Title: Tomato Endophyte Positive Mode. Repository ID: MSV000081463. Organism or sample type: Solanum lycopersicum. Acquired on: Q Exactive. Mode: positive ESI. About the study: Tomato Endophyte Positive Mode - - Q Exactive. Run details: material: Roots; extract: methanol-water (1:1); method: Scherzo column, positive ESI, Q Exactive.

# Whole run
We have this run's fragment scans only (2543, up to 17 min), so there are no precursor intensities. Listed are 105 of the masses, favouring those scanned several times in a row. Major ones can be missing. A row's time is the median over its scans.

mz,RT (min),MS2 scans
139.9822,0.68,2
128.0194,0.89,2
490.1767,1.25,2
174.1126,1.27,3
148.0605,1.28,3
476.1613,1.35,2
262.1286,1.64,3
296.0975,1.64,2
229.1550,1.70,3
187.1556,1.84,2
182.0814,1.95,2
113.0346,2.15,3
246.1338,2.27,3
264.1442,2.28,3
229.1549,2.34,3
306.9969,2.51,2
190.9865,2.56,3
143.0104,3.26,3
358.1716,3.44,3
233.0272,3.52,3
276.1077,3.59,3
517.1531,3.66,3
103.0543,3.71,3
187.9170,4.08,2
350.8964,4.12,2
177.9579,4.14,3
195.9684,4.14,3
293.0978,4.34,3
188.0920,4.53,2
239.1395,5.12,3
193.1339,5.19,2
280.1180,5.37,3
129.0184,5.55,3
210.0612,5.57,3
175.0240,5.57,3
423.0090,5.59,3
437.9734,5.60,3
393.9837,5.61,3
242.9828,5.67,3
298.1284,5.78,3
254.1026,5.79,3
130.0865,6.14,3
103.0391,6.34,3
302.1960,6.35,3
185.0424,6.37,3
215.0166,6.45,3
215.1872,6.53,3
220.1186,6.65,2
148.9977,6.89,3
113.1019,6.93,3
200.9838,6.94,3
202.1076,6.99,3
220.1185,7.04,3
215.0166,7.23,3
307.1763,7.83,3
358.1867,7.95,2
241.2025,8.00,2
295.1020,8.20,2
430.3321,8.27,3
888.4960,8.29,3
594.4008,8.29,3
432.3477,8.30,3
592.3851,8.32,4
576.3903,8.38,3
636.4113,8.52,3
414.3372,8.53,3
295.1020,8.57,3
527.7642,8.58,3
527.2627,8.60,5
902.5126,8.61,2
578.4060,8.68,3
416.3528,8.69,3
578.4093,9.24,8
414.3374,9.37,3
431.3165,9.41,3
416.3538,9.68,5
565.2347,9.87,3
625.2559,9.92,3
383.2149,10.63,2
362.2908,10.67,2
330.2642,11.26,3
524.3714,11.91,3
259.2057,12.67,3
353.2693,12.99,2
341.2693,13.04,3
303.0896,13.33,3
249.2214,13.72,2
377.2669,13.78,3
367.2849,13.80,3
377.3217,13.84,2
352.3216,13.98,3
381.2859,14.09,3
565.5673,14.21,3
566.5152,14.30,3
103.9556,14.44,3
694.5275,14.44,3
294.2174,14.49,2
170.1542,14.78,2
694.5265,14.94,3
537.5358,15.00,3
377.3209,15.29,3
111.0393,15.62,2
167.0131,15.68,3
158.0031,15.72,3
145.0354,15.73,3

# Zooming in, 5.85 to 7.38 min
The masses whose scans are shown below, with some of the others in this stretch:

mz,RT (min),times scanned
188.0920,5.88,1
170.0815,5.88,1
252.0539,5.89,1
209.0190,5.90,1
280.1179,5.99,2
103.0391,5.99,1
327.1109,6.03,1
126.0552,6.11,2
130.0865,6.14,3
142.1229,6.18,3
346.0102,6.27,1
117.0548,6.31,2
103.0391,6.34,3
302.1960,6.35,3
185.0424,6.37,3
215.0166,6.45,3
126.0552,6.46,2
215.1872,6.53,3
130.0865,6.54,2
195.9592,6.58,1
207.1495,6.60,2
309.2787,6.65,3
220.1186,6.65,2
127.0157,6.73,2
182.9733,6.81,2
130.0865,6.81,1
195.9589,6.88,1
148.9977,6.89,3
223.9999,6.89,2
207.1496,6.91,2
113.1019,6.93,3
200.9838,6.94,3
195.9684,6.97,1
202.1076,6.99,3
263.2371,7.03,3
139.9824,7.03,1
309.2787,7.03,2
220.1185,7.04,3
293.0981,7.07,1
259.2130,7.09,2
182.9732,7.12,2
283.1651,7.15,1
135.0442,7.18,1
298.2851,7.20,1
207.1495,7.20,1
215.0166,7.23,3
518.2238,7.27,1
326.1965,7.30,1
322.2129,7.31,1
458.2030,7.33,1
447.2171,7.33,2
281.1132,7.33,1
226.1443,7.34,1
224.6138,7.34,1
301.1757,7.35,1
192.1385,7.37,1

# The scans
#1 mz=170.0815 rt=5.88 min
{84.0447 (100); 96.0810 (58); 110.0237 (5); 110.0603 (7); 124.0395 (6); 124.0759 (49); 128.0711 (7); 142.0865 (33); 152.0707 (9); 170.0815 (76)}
Composition C8H12NO3+; not identified further. Estimated probability 1.00.
Peak formulas, by exact mass:
- 84.0447 C4H6NO+ loss of C4H6O2
- 96.0810 C6H10N+ loss of C2H2O3
- 110.0237 C5H4NO2+ loss of C3H8O
- 110.0603 C6H8NO+ loss of C2H4O2
- 124.0395 C6H6NO2+ loss of C2H6O
- 124.0759 C7H10NO+ loss of CH2O2
- 128.0711 C6H10NO2+ loss of C2H2O
- 142.0865 C7H12NO2+ loss of CO
- 152.0707 C8H10NO2+ loss of H2O
- 170.0815 C8H12NO3+ precursor

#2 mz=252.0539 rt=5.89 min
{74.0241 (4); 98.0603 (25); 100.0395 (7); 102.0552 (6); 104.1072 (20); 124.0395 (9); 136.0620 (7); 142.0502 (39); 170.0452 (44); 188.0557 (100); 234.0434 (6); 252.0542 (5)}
C8H14NO6S+; most likely C8H13NO6S as [M+H]+. No structure assigned. Estimated probability 0.99. Class: Carboxylic acids and derivatives.
Peak formulas, by exact mass:
- 74.0241 C2H4NO2+ loss of C6H10O4S
- 98.0603 C5H8NO+ loss of C3H6O5S
- 100.0395 C4H6NO2+ loss of C4H8O4S
- 102.0552 C4H8NO2+ loss of C4H6O4S
- 104.1072 C5H14NO+ loss of C3O5S
- 124.0395 C6H6NO2+
- 142.0502 C6H8NO3+ loss of C2H6O3S
- 170.0452 C7H8NO4+
- 188.0557 C7H10NO5+ loss of CH4OS
- 234.0434 C8H12NO5S+ loss of H2O
- 252.0542 C8H14NO6S+ precursor
Candidates for C8H13NO6S [M+H]+, with the chance of each:
- CS(=O)CCC(NC(=O)CC(=O)O)C(=O)O (in silico) (0.22)
- not listed (0.78)

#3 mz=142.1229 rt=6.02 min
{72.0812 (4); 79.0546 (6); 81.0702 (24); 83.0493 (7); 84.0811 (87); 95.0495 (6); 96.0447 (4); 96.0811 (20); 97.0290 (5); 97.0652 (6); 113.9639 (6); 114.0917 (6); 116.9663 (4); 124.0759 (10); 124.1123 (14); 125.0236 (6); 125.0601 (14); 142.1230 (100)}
C8H16NO+; most likely C8H15NO as [M+H]+. No structure assigned. Estimated probability 0.70.
Peak formulas, by exact mass:
- 72.0812 C4H10N+ loss of C4H6O
- 79.0546 C6H7+
- 81.0702 C6H9+ loss of C2H7NO
- 83.0493 C5H7O+ loss of C3H9N
- 84.0811 C5H10N+ loss of C3H6O
- 96.0811 C6H10N+ loss of C2H6O
- 97.0652 C6H9O+ loss of C2H7N
- 114.0917 C6H12NO+ loss of C2H4
- 124.1123 C8H14N+ loss of H2O
- 142.1230 C8H16NO+ precursor
Candidates for C8H15NO [M+H]+, with the chance of each:
- Hygrine, CC(=O)CC1CCCN1C (0.25)
- Pelletierine, CC(=O)CC1CCCCN1 (0.10)
- not listed (0.65)

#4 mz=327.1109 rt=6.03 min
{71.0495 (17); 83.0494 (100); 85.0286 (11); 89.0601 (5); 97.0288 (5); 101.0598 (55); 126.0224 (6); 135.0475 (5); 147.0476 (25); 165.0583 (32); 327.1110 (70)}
Neutral losses: C6H10O5 to 165.0583, C6H12O6 to 147.0476. Fragments with one fitting formula: 101.0598 C5H9O2+, 85.0286 C4H5O2+, 83.0494 C5H7O+, 71.0495 C4H7O+.

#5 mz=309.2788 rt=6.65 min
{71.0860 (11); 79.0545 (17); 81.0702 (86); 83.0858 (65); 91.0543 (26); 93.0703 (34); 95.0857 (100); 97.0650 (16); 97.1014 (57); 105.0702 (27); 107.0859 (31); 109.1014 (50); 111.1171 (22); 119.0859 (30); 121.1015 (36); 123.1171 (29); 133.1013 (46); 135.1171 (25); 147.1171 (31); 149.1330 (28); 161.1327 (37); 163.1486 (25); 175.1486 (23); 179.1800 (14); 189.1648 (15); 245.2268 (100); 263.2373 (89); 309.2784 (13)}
Composition C20H37O2+; not identified further. Estimated probability 1.00. Class: Fatty Acyls.
Peak formulas, by exact mass:
- 71.0860 C5H11+
- 79.0545 C6H7+
- 81.0702 C6H9+
- 83.0858 C6H11+
- 91.0543 C7H7+
- 93.0703 C7H9+
- 95.0857 C7H11+
- 97.0650 C6H9O+
- 97.1014 C7H13+
- 105.0702 C8H9+
- 107.0859 C8H11+
- 109.1014 C8H13+
- 111.1171 C8H15+ loss of C12H22O2
- 119.0859 C9H11+
- 121.1015 C9H13+ loss of C11H24O2
- 123.1171 C9H15+ loss of C11H22O2
- 133.1013 C10H13+
- 135.1171 C10H15+ loss of C10H22O2
- 147.1171 C11H15+
- 149.1330 C11H17+ loss of C9H20O2
- 161.1327 C12H17+
- 163.1486 C12H19+ loss of C8H18O2
- 179.1800 C13H23+ loss of C7H14O2
- 245.2268 C18H29+
- 263.2373 C18H31O+ loss of C2H6O
- 309.2784 C20H37O2+ precursor

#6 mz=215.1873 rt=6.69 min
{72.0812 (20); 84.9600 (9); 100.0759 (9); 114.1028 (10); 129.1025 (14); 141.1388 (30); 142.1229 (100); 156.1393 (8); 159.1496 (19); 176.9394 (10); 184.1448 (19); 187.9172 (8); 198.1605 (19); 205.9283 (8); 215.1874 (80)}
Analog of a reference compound (CCCC(=O)NCCCCN=C(N)N); mass difference +14.0157, +CH2. 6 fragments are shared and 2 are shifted. That gives C10H22N4O ([M+H]+). The scaffold is a hypothesis.
Peak formulas, by exact mass:
- 72.0812 C4H10N+ loss of C6H13N3O
- 100.0759 C5H10NO+ loss of C5H13N3
- 114.1028 C5H12N3+ loss of C5H11NO
- 129.1025 C6H13N2O+ loss of C4H10N2
- 141.1388 C8H17N2+ loss of C2H6N2O
- 142.1229 C8H16NO+ loss of C2H7N3
- 156.1393 C9H18NO+ loss of CH5N3
- 159.1496 C8H19N2O+ loss of C2H4N2
- 184.1448 C9H18N3O+ loss of CH5N
- 198.1605 C10H20N3O+ loss of NH3
- 215.1874 C10H23N4O+ precursor

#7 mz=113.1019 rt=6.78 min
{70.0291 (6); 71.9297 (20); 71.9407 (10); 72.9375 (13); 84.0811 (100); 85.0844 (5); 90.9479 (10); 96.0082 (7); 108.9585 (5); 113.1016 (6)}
Unassigned.

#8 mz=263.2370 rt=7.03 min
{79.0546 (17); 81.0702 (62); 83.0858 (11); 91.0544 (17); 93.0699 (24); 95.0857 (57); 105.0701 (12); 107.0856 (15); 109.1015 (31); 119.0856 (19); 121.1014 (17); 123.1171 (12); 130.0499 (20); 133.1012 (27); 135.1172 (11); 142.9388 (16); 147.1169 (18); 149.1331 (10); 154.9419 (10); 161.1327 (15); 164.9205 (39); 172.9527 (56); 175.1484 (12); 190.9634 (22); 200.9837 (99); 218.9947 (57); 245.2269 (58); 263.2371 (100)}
Composition C18H31O+; not identified further. Estimated probability 1.00.
Peak formulas, by exact mass:
- 79.0546 C6H7+ loss of C12H24O
- 81.0702 C6H9+ loss of C12H22O
- 83.0858 C6H11+ loss of C12H20O
- 91.0544 C7H7+ loss of C11H24O
- 93.0699 C7H9+ loss of C11H22O
- 95.0857 C7H11+ loss of C11H20O
- 105.0701 C8H9+ loss of C10H22O
- 107.0856 C8H11+ loss of C10H20O
- 109.1015 C8H13+ loss of C10H18O
- 119.0856 C9H11+ loss of C9H20O
- 121.1014 C9H13+ loss of C9H18O
- 123.1171 C9H15+ loss of C9H16O
- 133.1012 C10H13+ loss of C8H18O
- 135.1172 C10H15+ loss of C8H16O
- 147.1169 C11H15+ loss of C7H16O
- 149.1331 C11H17+ loss of C7H14O
- 161.1327 C12H17+ loss of C6H14O
- 175.1484 C13H19+ loss of C5H12O
- 245.2269 C18H29+ loss of H2O
- 263.2371 C18H31O+ precursor

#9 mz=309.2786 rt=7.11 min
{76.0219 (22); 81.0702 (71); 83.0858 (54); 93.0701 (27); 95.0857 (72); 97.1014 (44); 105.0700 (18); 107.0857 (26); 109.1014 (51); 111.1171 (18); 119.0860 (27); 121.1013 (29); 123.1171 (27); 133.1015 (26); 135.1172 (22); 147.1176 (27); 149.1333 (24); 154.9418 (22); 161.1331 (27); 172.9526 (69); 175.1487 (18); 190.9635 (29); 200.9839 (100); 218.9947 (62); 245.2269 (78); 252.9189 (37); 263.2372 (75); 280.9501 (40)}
Composition C20H37O2+; not identified further. Estimated probability 1.00. Class: Fatty Acyls.
Peak formulas, by exact mass:
- 81.0702 C6H9+
- 83.0858 C6H11+
- 93.0701 C7H9+
- 95.0857 C7H11+
- 97.1014 C7H13+
- 105.0700 C8H9+
- 107.0857 C8H11+
- 109.1014 C8H13+
- 111.1171 C8H15+ loss of C12H22O2
- 119.0860 C9H11+
- 121.1013 C9H13+ loss of C11H24O2
- 123.1171 C9H15+ loss of C11H22O2
- 133.1015 C10H13+
- 135.1172 C10H15+ loss of C10H22O2
- 147.1176 C11H15+
- 149.1333 C11H17+ loss of C9H20O2
- 161.1331 C12H17+
- 245.2269 C18H29+
- 263.2372 C18H31O+ loss of C2H6O

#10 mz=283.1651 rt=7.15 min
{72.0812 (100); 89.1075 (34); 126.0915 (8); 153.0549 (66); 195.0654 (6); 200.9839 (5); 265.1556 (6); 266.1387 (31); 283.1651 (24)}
C14H23N2O4+; most likely C14H22N2O4 as [M+H]+. No structure assigned. Estimated probability 1.00. Class: Phenols.
Peak formulas, by exact mass:
- 72.0812 C4H10N+
- 89.1075 C4H13N2+ loss of C10H10O4
- 126.0915 C7H12NO+ loss of C7H11NO3
- 153.0549 C8H9O3+ loss of C6H14N2O
- 195.0654 C10H11O4+ loss of C4H12N2
- 265.1556 C14H21N2O3+ loss of H2O
- 266.1387 C14H20NO4+ loss of NH3
- 283.1651 C14H23N2O4+ precursor

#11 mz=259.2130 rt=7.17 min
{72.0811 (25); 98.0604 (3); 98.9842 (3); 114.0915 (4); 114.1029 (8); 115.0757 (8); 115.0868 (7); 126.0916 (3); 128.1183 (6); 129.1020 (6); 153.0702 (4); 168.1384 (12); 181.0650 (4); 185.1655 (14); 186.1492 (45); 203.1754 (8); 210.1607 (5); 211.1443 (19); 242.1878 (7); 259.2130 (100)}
C12H27N4O2+; most likely C12H26N4O2 as [M+H]+. No structure assigned. Estimated probability 0.78.
Peak formulas, by exact mass:
- 72.0811 C4H10N+ loss of C8H17N3O2
- 98.0604 C5H8NO+ loss of C7H19N3O
- 114.0915 C6H12NO+ loss of C6H15N3O
- 114.1029 C5H12N3+ loss of C7H15NO2
- 115.0757 C6H11O2+ loss of C6H16N4
- 115.0868 C5H11N2O+ loss of C7H16N2O
- 126.0916 C7H12NO+ loss of C5H15N3O
- 128.1183 C6H14N3+ loss of C6H13NO2
- 129.1020 C6H13N2O+ loss of C6H14N2O
- 168.1384 C10H18NO+ loss of C2H9N3O
- 185.1655 C10H21N2O+ loss of C2H6N2O
- 186.1492 C10H20NO2+ loss of C2H7N3
- 203.1754 C10H23N2O2+ loss of C2H4N2
- 210.1607 C11H20N3O+
- 242.1878 C12H24N3O2+ loss of NH3
- 259.2130 C12H27N4O2+ precursor

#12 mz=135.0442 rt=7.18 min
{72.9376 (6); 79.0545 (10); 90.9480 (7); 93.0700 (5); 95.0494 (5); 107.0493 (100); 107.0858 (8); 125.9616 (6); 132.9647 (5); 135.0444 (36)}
Composition C8H7O2+; not identified further. Estimated probability 1.00.
Peak formulas, by exact mass:
- 79.0545 C6H7+ loss of C2O2
- 107.0493 C7H7O+ loss of CO
- 135.0444 C8H7O2+ precursor
Candidates, with the chance of each:
- Mandelic acid, O=C(O)C(O)c1ccccc1 as [M+H-H2O]+ (0.09)
- Phenoxyacetic acid, O=C(O)COc1ccccc1 as [M+H-H2O]+ (0.05)
- 4-hydroxyphenylacetic acid, O=C(O)Cc1ccc(O)cc1 as [M+H-H2O]+ (0.04)
- 2-Coumaranone, O=C1Cc2ccccc2O1 as [M+H]+ (0.04)
- 3-Hydroxyphenylacetic acid, O=C(O)Cc1cccc(O)c1 as [M+H-H2O]+ (0.03)
- not listed (0.75)

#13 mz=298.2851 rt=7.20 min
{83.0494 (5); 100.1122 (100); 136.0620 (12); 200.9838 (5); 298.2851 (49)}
Ranked ion formulas (unconfirmed): C17H36N3O+, score 0.54. If right, neutral C17H35N3O, [M+H]+. If C17H36N3O+: assigned product ions: 100.1122 C6H14N+, 83.0494 C5H7O+.

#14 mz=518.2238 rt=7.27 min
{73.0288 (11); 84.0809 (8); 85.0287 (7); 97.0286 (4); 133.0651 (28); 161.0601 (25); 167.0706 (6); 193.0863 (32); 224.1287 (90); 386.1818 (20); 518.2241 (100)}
C23H36NO12+; most likely C23H35NO12 as [M+H]+. No structure assigned. Estimated probability 0.84.
Peak formulas, by exact mass:
- 73.0288 C3H5O2+
- 84.0809 C5H10N+
- 85.0287 C4H5O2+
- 97.0286 C5H5O2+
- 133.0651 C9H9O+
- 161.0601 C10H9O2+
- 167.0706 C9H11O3+
- 193.0863 C11H13O3+
- 224.1287 C12H18NO3+
- 386.1818 C18H28NO8+ loss of C5H8O4
- 518.2241 C23H36NO12+ precursor

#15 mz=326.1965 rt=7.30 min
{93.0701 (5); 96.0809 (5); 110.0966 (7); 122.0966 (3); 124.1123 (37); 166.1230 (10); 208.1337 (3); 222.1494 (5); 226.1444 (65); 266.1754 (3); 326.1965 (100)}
Composition C17H28NO5+; not identified further. Estimated probability 1.00. Class: Tropane alkaloids.
Peak formulas, by exact mass:
- 93.0701 C7H9+
- 96.0809 C6H10N+
- 110.0966 C7H12N+
- 122.0966 C8H12N+
- 124.1123 C8H14N+
- 166.1230 C10H16NO+ loss of C7H12O4
- 208.1337 C12H18NO2+ loss of C5H10O3
- 222.1494 C13H20NO2+ loss of C4H8O3
- 226.1444 C12H20NO3+ loss of C5H8O2
- 266.1754 C15H24NO3+ loss of C2H4O2
- 326.1965 C17H28NO5+ precursor

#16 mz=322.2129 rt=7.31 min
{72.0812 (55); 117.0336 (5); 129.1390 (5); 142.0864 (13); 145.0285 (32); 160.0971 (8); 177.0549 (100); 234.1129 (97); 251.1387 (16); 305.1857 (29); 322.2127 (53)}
C17H28N3O3+; most likely C17H27N3O3 as [M+H]+. No structure assigned. Estimated probability 0.99.
Peak formulas, by exact mass:
- 72.0812 C4H10N+
- 117.0336 C8H5O+
- 129.1390 C7H17N2+ loss of C10H11NO3
- 142.0864 C7H12NO2+ loss of C10H16N2O
- 145.0285 C9H5O2+
- 160.0971 C7H14NO3+ loss of C10H14N2
- 177.0549 C10H9O3+ loss of C7H19N3
- 234.1129 C13H16NO3+ loss of C4H12N2
- 251.1387 C13H19N2O3+ loss of C4H9N
- 305.1857 C17H25N2O3+ loss of NH3
- 322.2127 C17H28N3O3+ precursor
Candidates for C17H27N3O3 [M+H]+, with the chance of each:
- COc1cc(C=CC(=O)NCCCNCCCCN)ccc1O (in silico) (0.18)
- COc1cc(C=CC(=O)NCCCCNCCCN)ccc1O (0.16)
- not listed (0.66)

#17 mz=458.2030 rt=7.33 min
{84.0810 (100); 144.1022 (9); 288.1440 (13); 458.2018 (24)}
Fragments with one fitting formula: 144.1022 C7H14NO2+, 84.0810 C5H10N+. Commonly read as 84.0810 (lysine or pipecolate immonium), though other structures fit. Ranked ion formulas (unconfirmed): C21H32NO10+, score 0.87.

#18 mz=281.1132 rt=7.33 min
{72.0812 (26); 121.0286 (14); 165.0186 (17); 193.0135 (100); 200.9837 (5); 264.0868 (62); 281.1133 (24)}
Composition C13H17N2O5+; not identified further. Estimated probability 1.00. Class: Benzene and substituted derivatives.
Peak formulas, by exact mass:
- 72.0812 C4H10N+
- 121.0286 C7H5O2+ loss of C6H12N2O3
- 165.0186 C8H5O4+ loss of C5H12N2O
- 193.0135 C9H5O5+ loss of C4H12N2
- 264.0868 C13H14NO5+ loss of NH3
- 281.1133 C13H17N2O5+ precursor

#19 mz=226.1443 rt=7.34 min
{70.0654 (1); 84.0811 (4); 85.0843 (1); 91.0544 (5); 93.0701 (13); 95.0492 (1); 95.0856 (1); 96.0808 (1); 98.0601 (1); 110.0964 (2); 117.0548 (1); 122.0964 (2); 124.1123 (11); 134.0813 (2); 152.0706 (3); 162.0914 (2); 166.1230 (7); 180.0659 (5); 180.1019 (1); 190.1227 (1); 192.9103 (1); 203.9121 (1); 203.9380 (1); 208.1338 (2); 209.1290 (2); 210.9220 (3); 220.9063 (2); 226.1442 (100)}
Composition C12H20NO3+; not identified further. Estimated probability 0.99.
Peak formulas, by exact mass:
- 70.0654 C4H8N+ loss of C8H12O3
- 84.0811 C5H10N+ loss of C7H10O3
- 91.0544 C7H7+ loss of C5H13NO3
- 93.0701 C7H9+ loss of C5H11NO3
- 95.0492 C6H7O+ loss of C6H13NO2
- 95.0856 C7H11+ loss of C5H9NO3
- 96.0808 C6H10N+ loss of C6H10O3
- 98.0601 C5H8NO+ loss of C7H12O2
- 110.0964 C7H12N+ loss of C5H8O3
- 117.0548 C5H9O3+ loss of C7H11N
- 122.0964 C8H12N+ loss of C4H8O3
- 124.1123 C8H14N+ loss of C4H6O3
- 134.0813 C5H12NO3+ loss of C7H8
- 152.0706 C8H10NO2+ loss of C4H10O
- 162.0914 C10H12NO+
- 166.1230 C10H16NO+ loss of C2H4O2
- 180.1019 C10H14NO2+ loss of C2H6O
- 190.1227 C12H16NO+ loss of 2 H2O
- 208.1338 C12H18NO2+ loss of H2O
- 226.1442 C12H20NO3+ precursor

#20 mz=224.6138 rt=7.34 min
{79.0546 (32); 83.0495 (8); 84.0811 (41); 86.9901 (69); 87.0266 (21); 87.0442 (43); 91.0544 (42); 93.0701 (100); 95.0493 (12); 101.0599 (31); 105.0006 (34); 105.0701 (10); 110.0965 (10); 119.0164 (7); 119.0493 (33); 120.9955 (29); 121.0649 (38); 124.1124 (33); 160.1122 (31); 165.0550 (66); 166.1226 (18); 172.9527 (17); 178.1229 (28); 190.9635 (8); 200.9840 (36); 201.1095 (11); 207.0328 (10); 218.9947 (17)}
Unknown.

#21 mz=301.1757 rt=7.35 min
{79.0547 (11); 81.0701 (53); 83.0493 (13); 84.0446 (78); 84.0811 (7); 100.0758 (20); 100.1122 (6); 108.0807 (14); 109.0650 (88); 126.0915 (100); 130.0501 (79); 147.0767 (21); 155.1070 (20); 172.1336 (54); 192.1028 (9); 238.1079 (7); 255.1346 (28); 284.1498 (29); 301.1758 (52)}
C14H25N2O5+; most likely C14H24N2O5 as [M+H]+. No structure assigned. Estimated probability 0.82. Class: Carboxylic acids and derivatives.
Peak formulas, by exact mass:
- 79.0547 C6H7+
- 81.0701 C6H9+
- 83.0493 C5H7O+
- 84.0446 C4H6NO+
- 84.0811 C5H10N+
- 100.0758 C5H10NO+
- 100.1122 C6H14N+
- 108.0807 C7H10N+ loss of C7H15NO5
- 109.0650 C7H9O+ loss of C7H16N2O4
- 126.0915 C7H12NO+ loss of C7H13NO4
- 130.0501 C5H8NO3+ loss of C9H17NO2
- 147.0767 C5H11N2O3+ loss of C9H14O2
- 155.1070 C9H15O2+ loss of C5H10N2O3
- 172.1336 C9H18NO2+ loss of C5H7NO3
- 192.1028 C11H14NO2+
- 238.1079 C12H16NO4+
- 255.1346 C12H19N2O4+ loss of C2H6O
- 284.1498 C14H22NO5+ loss of NH3
- 301.1758 C14H25N2O5+ precursor

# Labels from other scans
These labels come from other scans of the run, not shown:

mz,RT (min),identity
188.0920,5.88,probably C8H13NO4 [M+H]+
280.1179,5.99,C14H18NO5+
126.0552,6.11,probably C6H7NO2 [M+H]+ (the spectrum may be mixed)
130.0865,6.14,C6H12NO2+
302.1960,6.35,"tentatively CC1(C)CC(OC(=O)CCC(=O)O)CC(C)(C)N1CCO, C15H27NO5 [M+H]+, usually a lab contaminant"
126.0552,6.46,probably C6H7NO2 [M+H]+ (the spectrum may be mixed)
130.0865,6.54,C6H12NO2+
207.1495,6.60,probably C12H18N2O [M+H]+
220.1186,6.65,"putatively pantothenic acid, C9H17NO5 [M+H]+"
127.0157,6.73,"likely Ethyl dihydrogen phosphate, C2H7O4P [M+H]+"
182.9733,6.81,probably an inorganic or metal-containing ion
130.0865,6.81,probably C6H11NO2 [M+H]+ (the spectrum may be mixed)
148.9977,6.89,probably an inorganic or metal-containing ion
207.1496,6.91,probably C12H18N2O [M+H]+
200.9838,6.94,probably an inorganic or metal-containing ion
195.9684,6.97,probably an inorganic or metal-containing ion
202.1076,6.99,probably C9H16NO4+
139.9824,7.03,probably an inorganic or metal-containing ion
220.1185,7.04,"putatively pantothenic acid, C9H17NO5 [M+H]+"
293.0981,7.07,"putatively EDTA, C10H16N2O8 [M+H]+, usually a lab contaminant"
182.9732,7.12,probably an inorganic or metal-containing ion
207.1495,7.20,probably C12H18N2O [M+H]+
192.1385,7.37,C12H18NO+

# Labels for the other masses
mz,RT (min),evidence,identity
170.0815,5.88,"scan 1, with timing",probably [M+H-H2O]+ of the molecule that gives 188.0920 (C8H13NO4)
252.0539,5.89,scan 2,probably C8H13NO6S [M+H]+
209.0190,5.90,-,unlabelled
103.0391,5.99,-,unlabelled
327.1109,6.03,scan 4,unlabelled
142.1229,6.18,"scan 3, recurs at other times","probably C8H15NO [M+H]+ (perhaps background, or a peak's tail)"
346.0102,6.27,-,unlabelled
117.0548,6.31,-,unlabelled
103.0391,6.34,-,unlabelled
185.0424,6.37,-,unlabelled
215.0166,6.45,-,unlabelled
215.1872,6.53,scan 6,probably C10H22N4O [M+H]+
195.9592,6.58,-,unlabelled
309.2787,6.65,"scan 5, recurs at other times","C20H37O2+ (perhaps background, or a peak's tail)"
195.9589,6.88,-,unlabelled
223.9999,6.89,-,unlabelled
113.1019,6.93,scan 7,unlabelled
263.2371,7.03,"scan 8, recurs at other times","C18H31O+ (perhaps background, or a peak's tail)"
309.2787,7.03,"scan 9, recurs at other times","C20H37O2+ (perhaps background, or a peak's tail)"
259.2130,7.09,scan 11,probably C12H26N4O2 [M+H]+
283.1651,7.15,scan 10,probably C14H22N2O4 [M+H]+
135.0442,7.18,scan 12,C8H7O2+
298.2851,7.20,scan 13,unlabelled
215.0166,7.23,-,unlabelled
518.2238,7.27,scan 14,probably C23H35NO12 [M+H]+
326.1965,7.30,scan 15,C17H28NO5+
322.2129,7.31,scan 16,probably C17H27N3O3 [M+H]+
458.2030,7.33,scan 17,unlabelled
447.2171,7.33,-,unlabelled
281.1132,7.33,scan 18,C13H17N2O5+
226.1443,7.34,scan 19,C12H20NO3+
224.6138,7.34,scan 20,unlabelled
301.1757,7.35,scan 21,probably C14H24N2O5 [M+H]+

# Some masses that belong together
- At 5.88 min, 2 masses probably come from one molecule, C8H13NO4: 188.0920 [M+H]+ and 170.0815 [M+H-H2O]+.